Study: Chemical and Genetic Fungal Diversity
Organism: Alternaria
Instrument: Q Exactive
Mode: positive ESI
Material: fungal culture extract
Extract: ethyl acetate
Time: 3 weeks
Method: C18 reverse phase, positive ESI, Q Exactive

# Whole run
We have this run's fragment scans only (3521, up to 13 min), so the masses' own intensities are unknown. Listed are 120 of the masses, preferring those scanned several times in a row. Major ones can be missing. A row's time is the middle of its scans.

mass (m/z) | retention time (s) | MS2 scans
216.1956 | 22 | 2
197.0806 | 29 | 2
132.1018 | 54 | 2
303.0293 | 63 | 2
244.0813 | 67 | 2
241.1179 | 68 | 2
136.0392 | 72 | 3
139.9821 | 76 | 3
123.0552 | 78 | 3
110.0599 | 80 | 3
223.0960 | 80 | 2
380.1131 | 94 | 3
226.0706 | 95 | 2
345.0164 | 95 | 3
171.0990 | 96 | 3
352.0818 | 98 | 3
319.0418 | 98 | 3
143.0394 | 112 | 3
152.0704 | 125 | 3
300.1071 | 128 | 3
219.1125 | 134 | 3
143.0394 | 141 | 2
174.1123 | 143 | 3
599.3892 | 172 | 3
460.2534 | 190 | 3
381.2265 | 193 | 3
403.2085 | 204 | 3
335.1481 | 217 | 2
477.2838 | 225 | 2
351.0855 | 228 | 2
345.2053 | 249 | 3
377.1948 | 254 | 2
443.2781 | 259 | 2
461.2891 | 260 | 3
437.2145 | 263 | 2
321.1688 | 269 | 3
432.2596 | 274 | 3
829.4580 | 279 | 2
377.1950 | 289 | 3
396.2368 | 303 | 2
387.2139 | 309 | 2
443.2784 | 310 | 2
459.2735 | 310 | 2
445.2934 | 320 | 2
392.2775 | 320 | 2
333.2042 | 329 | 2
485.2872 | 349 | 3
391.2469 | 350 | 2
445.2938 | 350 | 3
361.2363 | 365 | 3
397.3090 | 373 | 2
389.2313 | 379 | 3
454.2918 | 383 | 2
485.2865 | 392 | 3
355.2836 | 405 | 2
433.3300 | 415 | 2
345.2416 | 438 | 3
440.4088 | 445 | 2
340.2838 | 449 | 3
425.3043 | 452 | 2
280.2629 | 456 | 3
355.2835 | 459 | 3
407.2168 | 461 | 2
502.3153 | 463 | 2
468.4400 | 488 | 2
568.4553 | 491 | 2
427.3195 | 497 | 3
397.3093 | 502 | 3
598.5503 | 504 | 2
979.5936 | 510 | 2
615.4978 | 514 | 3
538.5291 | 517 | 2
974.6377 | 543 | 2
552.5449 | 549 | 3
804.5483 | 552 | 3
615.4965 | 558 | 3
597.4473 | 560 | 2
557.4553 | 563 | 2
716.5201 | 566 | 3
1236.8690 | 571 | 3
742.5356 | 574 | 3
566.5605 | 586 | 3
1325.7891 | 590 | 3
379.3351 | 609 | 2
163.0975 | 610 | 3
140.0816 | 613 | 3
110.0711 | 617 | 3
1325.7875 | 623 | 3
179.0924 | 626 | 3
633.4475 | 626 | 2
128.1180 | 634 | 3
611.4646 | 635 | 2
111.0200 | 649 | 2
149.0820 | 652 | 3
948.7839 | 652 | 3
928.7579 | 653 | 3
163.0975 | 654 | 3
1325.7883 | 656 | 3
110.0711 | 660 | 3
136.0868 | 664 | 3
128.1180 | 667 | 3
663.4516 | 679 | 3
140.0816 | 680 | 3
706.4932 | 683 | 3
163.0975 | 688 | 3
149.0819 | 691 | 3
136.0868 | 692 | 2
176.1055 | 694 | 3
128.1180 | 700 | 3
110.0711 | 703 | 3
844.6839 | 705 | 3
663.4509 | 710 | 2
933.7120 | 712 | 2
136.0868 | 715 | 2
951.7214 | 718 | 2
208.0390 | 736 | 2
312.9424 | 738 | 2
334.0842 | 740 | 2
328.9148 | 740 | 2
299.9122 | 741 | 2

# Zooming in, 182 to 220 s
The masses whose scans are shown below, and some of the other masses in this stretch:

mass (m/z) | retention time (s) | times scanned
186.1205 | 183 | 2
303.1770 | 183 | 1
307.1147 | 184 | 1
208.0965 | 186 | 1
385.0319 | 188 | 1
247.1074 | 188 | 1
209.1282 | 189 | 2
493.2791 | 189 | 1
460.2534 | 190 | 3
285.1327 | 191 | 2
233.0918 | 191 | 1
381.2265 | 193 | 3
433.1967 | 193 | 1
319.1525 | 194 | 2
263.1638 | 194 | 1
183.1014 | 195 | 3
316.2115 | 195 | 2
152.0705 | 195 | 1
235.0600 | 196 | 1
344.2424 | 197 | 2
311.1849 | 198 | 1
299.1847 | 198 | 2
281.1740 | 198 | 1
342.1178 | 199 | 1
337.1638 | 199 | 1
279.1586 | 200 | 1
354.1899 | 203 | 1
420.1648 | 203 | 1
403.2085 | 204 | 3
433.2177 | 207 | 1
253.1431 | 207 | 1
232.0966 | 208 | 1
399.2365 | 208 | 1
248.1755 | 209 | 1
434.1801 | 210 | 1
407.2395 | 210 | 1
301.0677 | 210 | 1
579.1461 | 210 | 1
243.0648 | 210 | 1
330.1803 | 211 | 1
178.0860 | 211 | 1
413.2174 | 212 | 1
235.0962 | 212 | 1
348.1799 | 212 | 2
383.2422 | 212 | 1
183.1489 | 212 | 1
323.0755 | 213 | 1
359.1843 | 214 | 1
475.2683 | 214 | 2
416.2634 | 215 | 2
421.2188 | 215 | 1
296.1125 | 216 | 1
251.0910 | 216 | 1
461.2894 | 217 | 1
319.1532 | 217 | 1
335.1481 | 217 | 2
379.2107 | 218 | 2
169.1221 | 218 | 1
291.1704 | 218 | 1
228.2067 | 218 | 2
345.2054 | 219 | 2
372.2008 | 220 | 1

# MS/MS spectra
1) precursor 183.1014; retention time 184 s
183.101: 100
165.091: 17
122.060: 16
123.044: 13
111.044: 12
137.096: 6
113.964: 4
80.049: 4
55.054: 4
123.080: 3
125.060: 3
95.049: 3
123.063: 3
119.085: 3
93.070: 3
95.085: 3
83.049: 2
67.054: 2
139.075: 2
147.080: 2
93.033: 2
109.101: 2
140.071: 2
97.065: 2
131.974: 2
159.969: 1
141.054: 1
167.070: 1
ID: C10H15O3+; most likely C10H14O3 as [M+H]+. No structure assigned. Confidence 0.85.
Annotated peaks:
  183.101 C10H15O3+ precursor
  167.070 C9H11O3+ (CH4 lost)
  165.091 C10H13O2+ (H2O lost)
  147.080 C10H11O+ (2 H2O lost)
  141.054 C7H9O3+ (C3H6 lost)
  139.075 C8H11O2+ (C2H4O lost)
  137.096 C9H13O+ (CH2O2 lost)
  125.060 C7H9O2+ (C3H6O lost)
  123.080 C8H11O+ (C2H4O2 lost)
  123.044 C7H7O2+ (C3H8O lost)
  119.085 C9H11+ (CH2O2 + H2O lost)
  111.044 C6H7O2+ (C4H8O lost)
  109.101 C8H13+ (C2H2O3 lost)
  97.065 C6H9O+ (C4H6O2 lost)
  95.085 C7H11+ (C3H4O3 lost)
  95.049 C6H7O+ (C4H8O2 lost)
  93.070 C7H9+ (C3H6O3 lost)
  93.033 C6H5O+ (C4H10O2 lost)
  83.049 C5H7O+
  67.054 C5H7+
  55.054 C4H7+

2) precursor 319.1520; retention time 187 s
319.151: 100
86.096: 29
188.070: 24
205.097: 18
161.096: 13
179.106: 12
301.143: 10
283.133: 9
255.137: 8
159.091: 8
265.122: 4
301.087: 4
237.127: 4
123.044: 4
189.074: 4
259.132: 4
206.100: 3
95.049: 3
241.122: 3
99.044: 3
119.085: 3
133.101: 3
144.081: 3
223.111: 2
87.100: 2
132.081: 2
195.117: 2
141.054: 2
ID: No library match. No formula scored well. Fragments with one fitting formula: 159.091 C10H11N2+, 144.081 C10H10N+, 141.054 C7H9O3+, 133.101 C10H13+, 132.081 C9H10N+, 123.044 C7H7O2+, 119.085 C9H11+, 99.044 C5H7O2+, 95.049 C6H7O+, 86.096 C5H12N+. Possible markers: 159.091 (tryptophan immonium), 86.096 (leucine or isoleucine immonium).

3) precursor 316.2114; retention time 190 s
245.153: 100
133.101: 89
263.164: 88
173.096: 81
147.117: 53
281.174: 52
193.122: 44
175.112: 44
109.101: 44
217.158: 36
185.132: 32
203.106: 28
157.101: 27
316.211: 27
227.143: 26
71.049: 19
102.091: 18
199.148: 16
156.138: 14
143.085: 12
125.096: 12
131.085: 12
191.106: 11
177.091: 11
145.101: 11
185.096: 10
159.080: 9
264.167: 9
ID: C16H30NO5+; most likely C16H26O5 as [M+NH4]+. No structure assigned. Confidence 0.98.
Annotated peaks:
  316.211 C16H30NO5+ precursor
  281.174 C16H25O4+ (H2O + NH3 lost)
  263.164 C16H23O3+ (2 H2O + NH3 lost)
  245.153 C16H21O2+
  227.143 C16H19O+
  217.158 C15H21O+
  203.106 C13H15O2+
  199.148 C15H19+
  185.132 C14H17+
  185.096 C13H13O+
  173.096 C12H13O+
  159.080 C11H11O+
  157.101 C12H13+
  156.138 C9H18NO+
  147.117 C11H15+
  145.101 C11H13+
  143.085 C11H11+
  133.101 C10H13+
  131.085 C10H11+
  125.096 C8H13O+
  109.101 C8H13+
  71.049 C4H7O+

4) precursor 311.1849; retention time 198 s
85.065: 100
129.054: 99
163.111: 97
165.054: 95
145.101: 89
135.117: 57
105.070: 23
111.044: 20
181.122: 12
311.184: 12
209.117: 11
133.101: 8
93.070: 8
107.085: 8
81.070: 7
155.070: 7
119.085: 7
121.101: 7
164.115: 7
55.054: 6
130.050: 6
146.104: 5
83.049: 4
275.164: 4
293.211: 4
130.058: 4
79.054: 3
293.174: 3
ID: Ion formula probably C17H27O5+. Confidence 0.81.
Annotated peaks:
  311.184 C17H27O5+ precursor
  209.117 C12H17O3+
  181.122 C11H17O2+
  165.054 C9H9O3+
  163.111 C11H15O+
  155.070 C8H11O3+
  145.101 C11H13+
  135.117 C10H15+
  133.101 C10H13+
  129.054 C6H9O3+
  119.085 C9H11+
  111.044 C6H7O2+
  107.085 C8H11+
  105.070 C8H9+
  93.070 C7H9+
  85.065 C5H9O+
  83.049 C5H7O+
  81.070 C6H9+
  55.054 C4H7+

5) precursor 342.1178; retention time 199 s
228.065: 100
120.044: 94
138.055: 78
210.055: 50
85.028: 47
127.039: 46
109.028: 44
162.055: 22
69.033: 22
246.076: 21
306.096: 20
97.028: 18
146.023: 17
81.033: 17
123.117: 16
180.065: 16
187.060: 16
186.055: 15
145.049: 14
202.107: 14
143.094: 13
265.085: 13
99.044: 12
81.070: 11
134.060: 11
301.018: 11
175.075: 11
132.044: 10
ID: Ion formula C15H20NO8+; adduct and structure open. Confidence 1.00.
Annotated peaks:
  306.096 C15H16NO6+ (2 H2O lost)
  246.076 C13H12NO4+
  228.065 C13H10NO3+
  210.055 C13H8NO2+
  202.107 C9H16NO4+
  187.060 C8H11O5+
  186.055 C11H8NO2+
  180.065 C9H10NO3+
  175.075 C11H11O2+
  162.055 C9H8NO2+
  145.049 C6H9O4+
  138.055 C7H8NO2+
  134.060 C8H8NO+
  132.044 C8H6NO+
  127.039 C6H7O3+
  123.117 C9H15+
  120.044 C7H6NO+
  109.028 C6H5O2+
  99.044 C5H7O2+
  97.028 C5H5O2+
  85.028 C4H5O2+
  81.070 C6H9+
  81.033 C5H5O+
  69.033 C4H5O+

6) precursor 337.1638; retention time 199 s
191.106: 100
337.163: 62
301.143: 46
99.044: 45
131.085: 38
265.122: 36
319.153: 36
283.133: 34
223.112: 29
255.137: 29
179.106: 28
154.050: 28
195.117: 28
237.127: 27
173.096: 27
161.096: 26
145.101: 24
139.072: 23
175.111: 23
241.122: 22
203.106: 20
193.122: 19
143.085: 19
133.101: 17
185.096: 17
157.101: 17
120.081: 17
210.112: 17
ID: Level 4: C18H24O6 | [M+H]+.
Annotated peaks:
  337.163 C18H25O6+ precursor
  319.153 C18H23O5+ (H2O lost)
  301.143 C18H21O4+ (2 H2O lost)
  283.133 C18H19O3+ (3 H2O lost)
  265.122 C18H17O2+
  255.137 C17H19O2+
  241.122 C16H17O2+
  237.127 C17H17O+
  223.112 C16H15O+
  203.106 C13H15O2+
  195.117 C15H15+
  193.122 C12H17O2+
  191.106 C12H15O2+
  185.096 C13H13O+
  179.106 C11H15O2+
  175.111 C12H15O+
  173.096 C12H13O+
  161.096 C11H13O+
  157.101 C12H13+
  145.101 C11H13+
  143.085 C11H11+
  133.101 C10H13+
  131.085 C10H11+
  99.044 C5H7O2+

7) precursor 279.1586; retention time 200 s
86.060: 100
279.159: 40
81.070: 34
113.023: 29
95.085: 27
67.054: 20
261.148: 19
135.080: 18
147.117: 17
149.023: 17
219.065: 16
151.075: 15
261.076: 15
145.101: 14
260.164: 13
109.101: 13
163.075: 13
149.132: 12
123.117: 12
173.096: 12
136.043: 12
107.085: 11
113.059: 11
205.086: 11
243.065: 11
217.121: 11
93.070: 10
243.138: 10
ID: C16H23O4+; most likely C16H22O4 as [M+H]+. No structure assigned. Confidence 0.85.
Annotated peaks:
  279.159 C16H23O4+ precursor
  261.148 C16H21O3+ (H2O lost)
  243.138 C16H19O2+ (2 H2O lost)
  217.121 C14H17O2+ (C2H6O2 lost)
  205.086 C12H13O3+ (C4H10O lost)
  173.096 C12H13O+
  163.075 C10H11O2+
  151.075 C9H11O2+
  149.132 C11H17+
  149.023 C8H5O3+
  147.117 C11H15+
  145.101 C11H13+
  135.080 C9H11O+
  123.117 C9H15+
  113.059 C6H9O2+
  113.023 C5H5O3+
  109.101 C8H13+
  107.085 C8H11+
  95.085 C7H11+
  93.070 C7H9+
  81.070 C6H9+
  67.054 C5H7+

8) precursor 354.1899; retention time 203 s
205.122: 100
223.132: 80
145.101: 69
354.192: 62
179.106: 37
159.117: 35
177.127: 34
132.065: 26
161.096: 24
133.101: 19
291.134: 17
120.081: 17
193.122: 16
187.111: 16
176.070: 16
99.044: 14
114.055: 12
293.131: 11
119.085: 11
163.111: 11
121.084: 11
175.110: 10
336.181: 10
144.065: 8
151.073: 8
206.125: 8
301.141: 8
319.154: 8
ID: Ion formula C18H28NO6+; adduct and structure open. Confidence 0.94.
Annotated peaks:
  354.192 C18H28NO6+ precursor
  336.181 C18H26NO5+ (H2O lost)
  319.154 C18H23O5+ (H2O + NH3 lost)
  223.132 C13H19O3+
  205.122 C13H17O2+
  193.122 C12H17O2+
  187.111 C13H15O+
  179.106 C11H15O2+
  177.127 C12H17O+
  176.070 C10H10NO2+
  163.111 C11H15O+
  161.096 C11H13O+
  159.117 C12H15+
  145.101 C11H13+
  144.065 C6H10NO3+
  133.101 C10H13+
  132.065 C5H10NO3+
  120.081 C8H10N+
  119.085 C9H11+
  114.055 C5H8NO2+
  99.044 C5H7O2+

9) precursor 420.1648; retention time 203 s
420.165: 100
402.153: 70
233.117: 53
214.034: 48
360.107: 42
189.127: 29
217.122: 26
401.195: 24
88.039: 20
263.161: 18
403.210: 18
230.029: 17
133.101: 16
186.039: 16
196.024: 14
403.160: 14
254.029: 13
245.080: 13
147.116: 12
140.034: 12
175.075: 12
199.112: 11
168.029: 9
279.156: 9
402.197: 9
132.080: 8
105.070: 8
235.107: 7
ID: Ion formula C21H26NO8+; adduct and structure open. Confidence 1.00.
Annotated peaks:
  420.165 C21H26NO8+ precursor
  402.153 C21H24NO7+ (H2O lost)
  360.107 C18H18NO7+ (C3H8O lost)
  254.029 C10H8NO7+
  245.080 C14H13O4+
  233.117 C14H17O3+
  230.029 C8H8NO7+
  217.122 C14H17O2+
  214.034 C8H8NO6+
  199.112 C14H15O+
  196.024 C8H6NO5+
  189.127 C13H17O+
  186.039 C7H8NO5+
  175.075 C11H11O2+
  168.029 C7H6NO4+
  147.116 C11H15+
  140.034 C6H6NO3+
  133.101 C10H13+
  132.080 C9H10N+
  105.070 C8H9+
  88.039 C3H6NO2+

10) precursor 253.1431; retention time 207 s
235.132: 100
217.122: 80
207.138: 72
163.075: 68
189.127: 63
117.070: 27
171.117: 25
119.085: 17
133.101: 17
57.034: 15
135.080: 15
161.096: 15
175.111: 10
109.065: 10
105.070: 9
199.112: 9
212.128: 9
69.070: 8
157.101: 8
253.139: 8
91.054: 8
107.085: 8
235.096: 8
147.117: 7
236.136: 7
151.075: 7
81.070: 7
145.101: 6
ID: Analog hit: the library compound | CC1C(=O)OC2C1CCC1(C)C(=O)C(=O)C(O)C(C)C21 | [M+H]+ | delta -27.9949 | -CO. Formula C14H20O4, [M+H]+. Treat the relationship as a lead only.
Annotated peaks:
  235.132 C14H19O3+ (H2O lost)
  217.122 C14H17O2+ (2 H2O lost)
  207.138 C13H19O2+ (CH2O2 lost)
  199.112 C14H15O+ (3 H2O lost)
  189.127 C13H17O+ (CH2O2 + H2O lost)
  175.111 C12H15O+ (C2H6O3 lost)
  171.117 C13H15+
  163.075 C10H11O2+ (C4H10O2 lost)
  161.096 C11H13O+ (C3H8O3 lost)
  157.101 C12H13+
  147.117 C11H15+
  145.101 C11H13+
  135.080 C9H11O+
  133.101 C10H13+
  119.085 C9H11+
  109.065 C7H9O+
  107.085 C8H11+
  105.070 C8H9+
  91.054 C7H7+
  81.070 C6H9+
  69.070 C5H9+

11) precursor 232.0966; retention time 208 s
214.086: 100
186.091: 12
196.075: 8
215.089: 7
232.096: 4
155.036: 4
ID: C13H14NO3+; most likely C13H13NO3 as [M+H]+. No structure assigned. Confidence 0.83.
Annotated peaks:
  232.096 C13H14NO3+ precursor
  214.086 C13H12NO2+ (H2O lost)
  196.075 C13H10NO+ (2 H2O lost)
  186.091 C12H12NO+ (CH2O2 lost)

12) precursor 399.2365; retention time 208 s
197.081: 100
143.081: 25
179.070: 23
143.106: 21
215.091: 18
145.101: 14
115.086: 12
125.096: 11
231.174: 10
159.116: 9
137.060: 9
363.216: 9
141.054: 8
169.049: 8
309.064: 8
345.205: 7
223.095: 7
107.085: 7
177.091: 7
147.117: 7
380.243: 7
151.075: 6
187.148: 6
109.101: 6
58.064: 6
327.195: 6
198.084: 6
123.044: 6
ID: C21H35O7+; most likely C21H34O7 as [M+H]+. No structure assigned. Confidence 0.95.
Annotated peaks:
  363.216 C21H31O5+ (2 H2O lost)
  345.205 C21H29O4+ (3 H2O lost)
  327.195 C21H27O3+
  231.174 C16H23O+
  223.095 C12H15O4+
  215.091 C10H15O5+
  197.081 C10H13O4+
  187.148 C14H19+
  179.070 C10H11O3+
  177.091 C11H13O2+
  169.049 C8H9O4+
  159.116 C12H15+
  151.075 C9H11O2+
  147.117 C11H15+
  145.101 C11H13+
  143.106 C8H15O2+
  141.054 C7H9O3+
  137.060 C8H9O2+
  125.096 C8H13O+
  123.044 C7H7O2+
  109.101 C8H13+
  107.085 C8H11+

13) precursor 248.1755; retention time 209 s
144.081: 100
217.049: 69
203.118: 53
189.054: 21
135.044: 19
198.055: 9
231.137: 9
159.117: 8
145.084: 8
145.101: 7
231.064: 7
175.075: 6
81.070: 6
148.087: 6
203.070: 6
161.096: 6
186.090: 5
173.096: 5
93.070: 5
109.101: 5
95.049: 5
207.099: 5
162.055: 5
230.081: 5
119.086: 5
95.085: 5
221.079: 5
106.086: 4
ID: [M+NH4]+ of C14H18N2O; a weak lead is tryptamine-C4:0, CCCC(=O)NCCc1c[nH]c2ccccc12 or something close to it. Confidence 0.53. Class: Indoles and derivatives.
Annotated peaks:
  203.118 C12H15N2O+ (C2H7N lost)
  173.096 C12H13O+ (C2H9N3 lost)
  161.096 C11H13O+ (C3H9N3 lost)
  159.117 C12H15+ (C2H7N3O lost)
  148.087 C8H10N3+
  145.101 C11H13+
  144.081 C10H10N+
  119.086 C9H11+
  109.101 C8H13+
  95.085 C7H11+
  95.049 C6H7O+
  93.070 C7H9+
  81.070 C6H9+

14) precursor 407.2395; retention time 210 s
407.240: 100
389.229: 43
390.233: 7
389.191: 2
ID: C21H36NaO6+; most likely C21H36O6 as [M+Na]+. No structure assigned. Confidence 0.96.
Annotated peaks:
  407.240 C21H36NaO6+ precursor
  389.229 C21H34NaO5+ (H2O lost)

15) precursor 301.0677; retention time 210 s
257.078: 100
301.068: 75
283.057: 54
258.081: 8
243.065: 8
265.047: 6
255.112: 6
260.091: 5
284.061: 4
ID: C14H14NaO6+; most likely C14H14O6 as [M+Na]+. No structure assigned. Confidence 0.97.
Annotated peaks:
  301.068 C14H14NaO6+ precursor
  283.057 C14H12NaO5+ (H2O lost)
  257.078 C13H14NaO4+ (CO2 lost)
  243.065 C14H11O4+
Possible structures for C14H14O6 [M+Na]+ (probability):
  Alternarienonic acid, COc1cc(O)c(C(=O)O)c(C2=C(C)CC(O)C2=O)c1, p=12%
  COc1cc(O)c2c(c1)C(C(=O)O)=C(C)CC(O)C2=O, p=3%
  other, p=85%

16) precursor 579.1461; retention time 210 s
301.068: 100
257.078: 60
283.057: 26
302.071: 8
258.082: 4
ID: Comes out with scan 15, and the two masses fit one molecule, C14H14O6, as [M+Na]+ there and [2M+Na]+ here. So this ion is probably C28H28NaO12+.
Annotated peaks:
  301.068 C14H14NaO6+
  283.057 C14H12NaO5+
  257.078 C13H14NaO4+

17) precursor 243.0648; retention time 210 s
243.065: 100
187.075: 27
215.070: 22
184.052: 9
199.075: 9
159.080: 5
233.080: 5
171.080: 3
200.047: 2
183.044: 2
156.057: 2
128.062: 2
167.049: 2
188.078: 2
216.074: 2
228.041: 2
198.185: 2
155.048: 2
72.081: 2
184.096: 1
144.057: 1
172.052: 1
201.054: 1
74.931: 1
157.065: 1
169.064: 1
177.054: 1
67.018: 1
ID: Ion formula C14H11O4+; adduct and structure open. Confidence 1.00.
Annotated peaks:
  243.065 C14H11O4+ precursor
  215.070 C13H11O3+ (CO lost)
  201.054 C12H9O3+ (C2H2O lost)
  199.075 C13H11O2+ (CO2 lost)
  187.075 C12H11O2+ (C2O2 lost)
  184.052 C12H8O2+•
  183.044 C12H7O2+ (C2H4O2 lost)
  171.080 C12H11O+ (C2O3 lost)
  167.049 C12H7O+ (C2H4O3 lost)
  159.080 C11H11O+ (C3O3 lost)
  155.048 C11H7O+ (C3H4O3 lost)

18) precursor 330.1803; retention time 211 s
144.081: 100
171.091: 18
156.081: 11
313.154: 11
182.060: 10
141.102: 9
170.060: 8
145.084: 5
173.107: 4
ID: C18H24N3O3+; most likely C18H23N3O3 as [M+H]+. No structure assigned. Confidence 1.00.
Annotated peaks:
  313.154 C18H21N2O3+ (NH3 lost)
  182.060 C12H8NO+
  173.107 C11H13N2+
  171.091 C11H11N2+
  170.060 C11H8NO+
  156.081 C11H10N+
  144.081 C10H10N+
  141.102 C7H13N2O+
Possible structures for C18H23N3O3 [M+H]+ (probability):
  CC(C)CC(NC(=O)C1Cc2c([nH]c3ccccc23)CN1)C(=O)O (in silico), p=10%
  CCC(C)C(NC(=O)C1Cc2c([nH]c3ccccc23)CN1)C(=O)O (in silico), p=3%
  other, p=87%

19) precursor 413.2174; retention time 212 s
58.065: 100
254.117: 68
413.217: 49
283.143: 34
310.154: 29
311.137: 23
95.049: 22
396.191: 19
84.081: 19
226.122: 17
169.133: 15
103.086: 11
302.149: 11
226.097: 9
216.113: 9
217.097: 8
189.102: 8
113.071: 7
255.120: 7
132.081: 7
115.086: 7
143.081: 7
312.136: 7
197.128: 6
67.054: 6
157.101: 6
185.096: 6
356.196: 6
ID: C22H29N4O4+; most likely C22H28N4O4 as [M+H]+. No structure assigned. Confidence 0.85.
Annotated peaks:
  413.217 C22H29N4O4+ precursor
  396.191 C22H26N3O4+ (NH3 lost)
  356.196 C20H26N3O3+ (C2H3NO lost)
  310.154 C18H20N3O2+
  302.149 C16H20N3O3+
  283.143 C17H19N2O2+
  254.117 C16H16NO2+
  226.122 C15H16NO+
  226.097 C13H12N3O+
  217.097 C12H13N2O2+
  216.113 C12H14N3O+
  197.128 C10H17N2O2+
  189.102 C11H13N2O+
  185.096 C13H13O+
  169.133 C9H17N2O+
  157.101 C12H13+
  143.081 C6H11N2O2+
  132.081 C9H10N+
  115.086 C5H11N2O+
  113.071 C5H9N2O+
  103.086 C4H11N2O+
  95.049 C6H7O+
  84.081 C5H10N+
  67.054 C5H7+
  58.065 C3H8N+

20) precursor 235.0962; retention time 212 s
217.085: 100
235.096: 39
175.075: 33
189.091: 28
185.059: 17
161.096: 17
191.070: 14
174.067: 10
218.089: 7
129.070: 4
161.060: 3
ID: C13H15O4+; most likely C13H14O4 as [M+H]+. No structure assigned. Confidence 0.94.
Annotated peaks:
  235.096 C13H15O4+ precursor
  217.085 C13H13O3+ (H2O lost)
  191.070 C11H11O3+ (C2H4O lost)
  189.091 C12H13O2+ (CH2O2 lost)
  185.059 C12H9O2+
  175.075 C11H11O2+ (C2H4O2 lost)
  161.096 C11H13O+ (C2H2O3 lost)

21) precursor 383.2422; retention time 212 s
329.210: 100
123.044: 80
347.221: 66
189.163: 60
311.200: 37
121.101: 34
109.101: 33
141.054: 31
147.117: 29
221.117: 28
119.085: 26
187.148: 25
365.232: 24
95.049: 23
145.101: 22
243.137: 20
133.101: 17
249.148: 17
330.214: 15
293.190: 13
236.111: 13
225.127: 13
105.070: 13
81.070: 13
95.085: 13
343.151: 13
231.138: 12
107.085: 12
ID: Ion formula C21H35O6+; adduct and structure open. Confidence 1.00. Class: Prenol lipids.
Annotated peaks:
  365.232 C21H33O5+ (H2O lost)
  347.221 C21H31O4+ (2 H2O lost)
  329.210 C21H29O3+ (3 H2O lost)
  311.200 C21H27O2+
  293.190 C21H25O+
  249.148 C15H21O3+
  221.117 C13H17O3+
  189.163 C14H21+
  187.148 C14H19+
  147.117 C11H15+
  145.101 C11H13+
  141.054 C7H9O3+
  133.101 C10H13+
  123.044 C7H7O2+
  119.085 C9H11+
  109.101 C8H13+
  107.085 C8H11+
  105.070 C8H9+
  95.085 C7H11+
  95.049 C6H7O+
  81.070 C6H9+

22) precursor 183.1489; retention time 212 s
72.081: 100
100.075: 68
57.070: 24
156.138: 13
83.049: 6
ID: Ion formula C10H19N2O+; adduct and structure open. Confidence 1.00.
Annotated peaks:
  156.138 C9H18NO+ (HCN lost)
  100.075 C5H10NO+ (C5H9N lost)
  83.049 C5H7O+
  72.081 C4H10N+
  57.070 C4H9+

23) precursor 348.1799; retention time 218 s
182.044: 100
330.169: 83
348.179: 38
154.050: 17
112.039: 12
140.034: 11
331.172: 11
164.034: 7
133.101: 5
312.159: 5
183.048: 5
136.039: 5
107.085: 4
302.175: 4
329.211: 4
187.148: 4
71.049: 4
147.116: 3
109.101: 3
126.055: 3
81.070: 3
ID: C19H26NO5+; most likely C19H25NO5 as [M+H]+. No structure assigned. Confidence 0.98.
Annotated peaks:
  348.179 C19H26NO5+ precursor
  330.169 C19H24NO4+ (H2O lost)
  312.159 C19H22NO3+ (2 H2O lost)
  302.175 C18H24NO3+ (CH2O2 lost)
  182.044 C8H8NO4+
  164.034 C8H6NO3+
  154.050 C7H8NO3+
  140.034 C6H6NO3+
  136.039 C7H6NO2+
  133.101 C10H13+
  112.039 C5H6NO2+
  107.085 C8H11+

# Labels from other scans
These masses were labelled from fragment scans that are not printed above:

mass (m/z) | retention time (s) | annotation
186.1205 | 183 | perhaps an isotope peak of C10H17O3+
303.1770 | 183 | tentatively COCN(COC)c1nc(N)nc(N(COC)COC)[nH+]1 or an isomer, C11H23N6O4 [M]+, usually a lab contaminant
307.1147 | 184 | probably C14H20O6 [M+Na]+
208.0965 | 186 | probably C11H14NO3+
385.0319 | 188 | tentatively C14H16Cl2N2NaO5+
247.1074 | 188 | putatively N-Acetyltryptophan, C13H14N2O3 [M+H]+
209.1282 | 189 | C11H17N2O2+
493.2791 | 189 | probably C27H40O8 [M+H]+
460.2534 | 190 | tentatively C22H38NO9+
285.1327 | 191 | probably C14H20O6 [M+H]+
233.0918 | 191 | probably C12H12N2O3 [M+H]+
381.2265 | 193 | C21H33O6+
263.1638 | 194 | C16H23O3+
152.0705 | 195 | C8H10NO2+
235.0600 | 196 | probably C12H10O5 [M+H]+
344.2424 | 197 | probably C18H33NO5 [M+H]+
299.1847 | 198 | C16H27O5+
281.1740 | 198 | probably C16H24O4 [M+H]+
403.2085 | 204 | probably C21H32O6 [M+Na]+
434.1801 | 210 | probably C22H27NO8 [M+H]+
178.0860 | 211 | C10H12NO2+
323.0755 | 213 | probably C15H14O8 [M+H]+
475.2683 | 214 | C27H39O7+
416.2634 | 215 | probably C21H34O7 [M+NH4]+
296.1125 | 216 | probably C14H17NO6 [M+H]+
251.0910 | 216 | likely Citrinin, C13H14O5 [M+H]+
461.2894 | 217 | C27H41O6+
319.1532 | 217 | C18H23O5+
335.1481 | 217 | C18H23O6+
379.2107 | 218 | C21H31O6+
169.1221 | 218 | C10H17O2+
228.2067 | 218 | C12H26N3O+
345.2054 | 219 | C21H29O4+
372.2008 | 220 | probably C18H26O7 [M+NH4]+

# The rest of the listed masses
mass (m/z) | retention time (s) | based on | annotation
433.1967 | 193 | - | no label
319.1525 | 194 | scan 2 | no label
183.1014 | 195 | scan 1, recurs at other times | probably C10H14O3 [M+H]+ (perhaps background, or a peak's tail)
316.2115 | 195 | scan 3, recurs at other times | probably C16H26O5 [M+NH4]+ (perhaps background, or a peak's tail)
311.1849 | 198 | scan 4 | tentatively C17H27O5+
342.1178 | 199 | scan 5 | C15H20NO8+
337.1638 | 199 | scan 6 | probably C18H24O6 [M+H]+
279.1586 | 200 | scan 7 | probably C16H22O4 [M+H]+
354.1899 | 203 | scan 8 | C18H28NO6+
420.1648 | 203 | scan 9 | C21H26NO8+
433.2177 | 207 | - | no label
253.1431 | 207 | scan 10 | probably C14H20O4 [M+H]+
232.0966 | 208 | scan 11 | probably C13H13NO3 [M+H]+
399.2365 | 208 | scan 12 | probably C21H34O7 [M+H]+
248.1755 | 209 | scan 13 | tentatively tryptamine-C4:0 or an isomer, C14H18N2O [M+NH4]+
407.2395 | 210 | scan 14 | probably C21H36O6 [M+Na]+
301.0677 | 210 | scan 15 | probably C14H14O6 [M+Na]+
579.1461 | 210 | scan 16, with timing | probably [2M+Na]+ of the molecule that gives 301.0677 (C14H14O6)
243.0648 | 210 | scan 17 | C14H11O4+
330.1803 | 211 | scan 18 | probably C18H23N3O3 [M+H]+
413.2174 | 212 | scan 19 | probably C22H28N4O4 [M+H]+
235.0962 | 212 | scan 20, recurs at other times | probably C13H14O4 [M+H]+ (perhaps background, or a peak's tail)
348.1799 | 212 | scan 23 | probably C19H25NO5 [M+H]+
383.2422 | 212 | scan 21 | C21H35O6+
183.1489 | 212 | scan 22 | C10H19N2O+
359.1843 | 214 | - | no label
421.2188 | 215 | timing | probably [M+Na]+ of the molecule that gives 416.2634 (C21H34O7)
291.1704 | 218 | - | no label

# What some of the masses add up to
- At 210 s, 2 masses probably come from one molecule, C14H14O6: 301.0677 [M+Na]+ and 579.1461 [2M+Na]+.
- At 215 s, 2 masses probably come from one molecule, C21H34O7: 416.2634 [M+NH4]+ and 421.2188 [M+Na]+.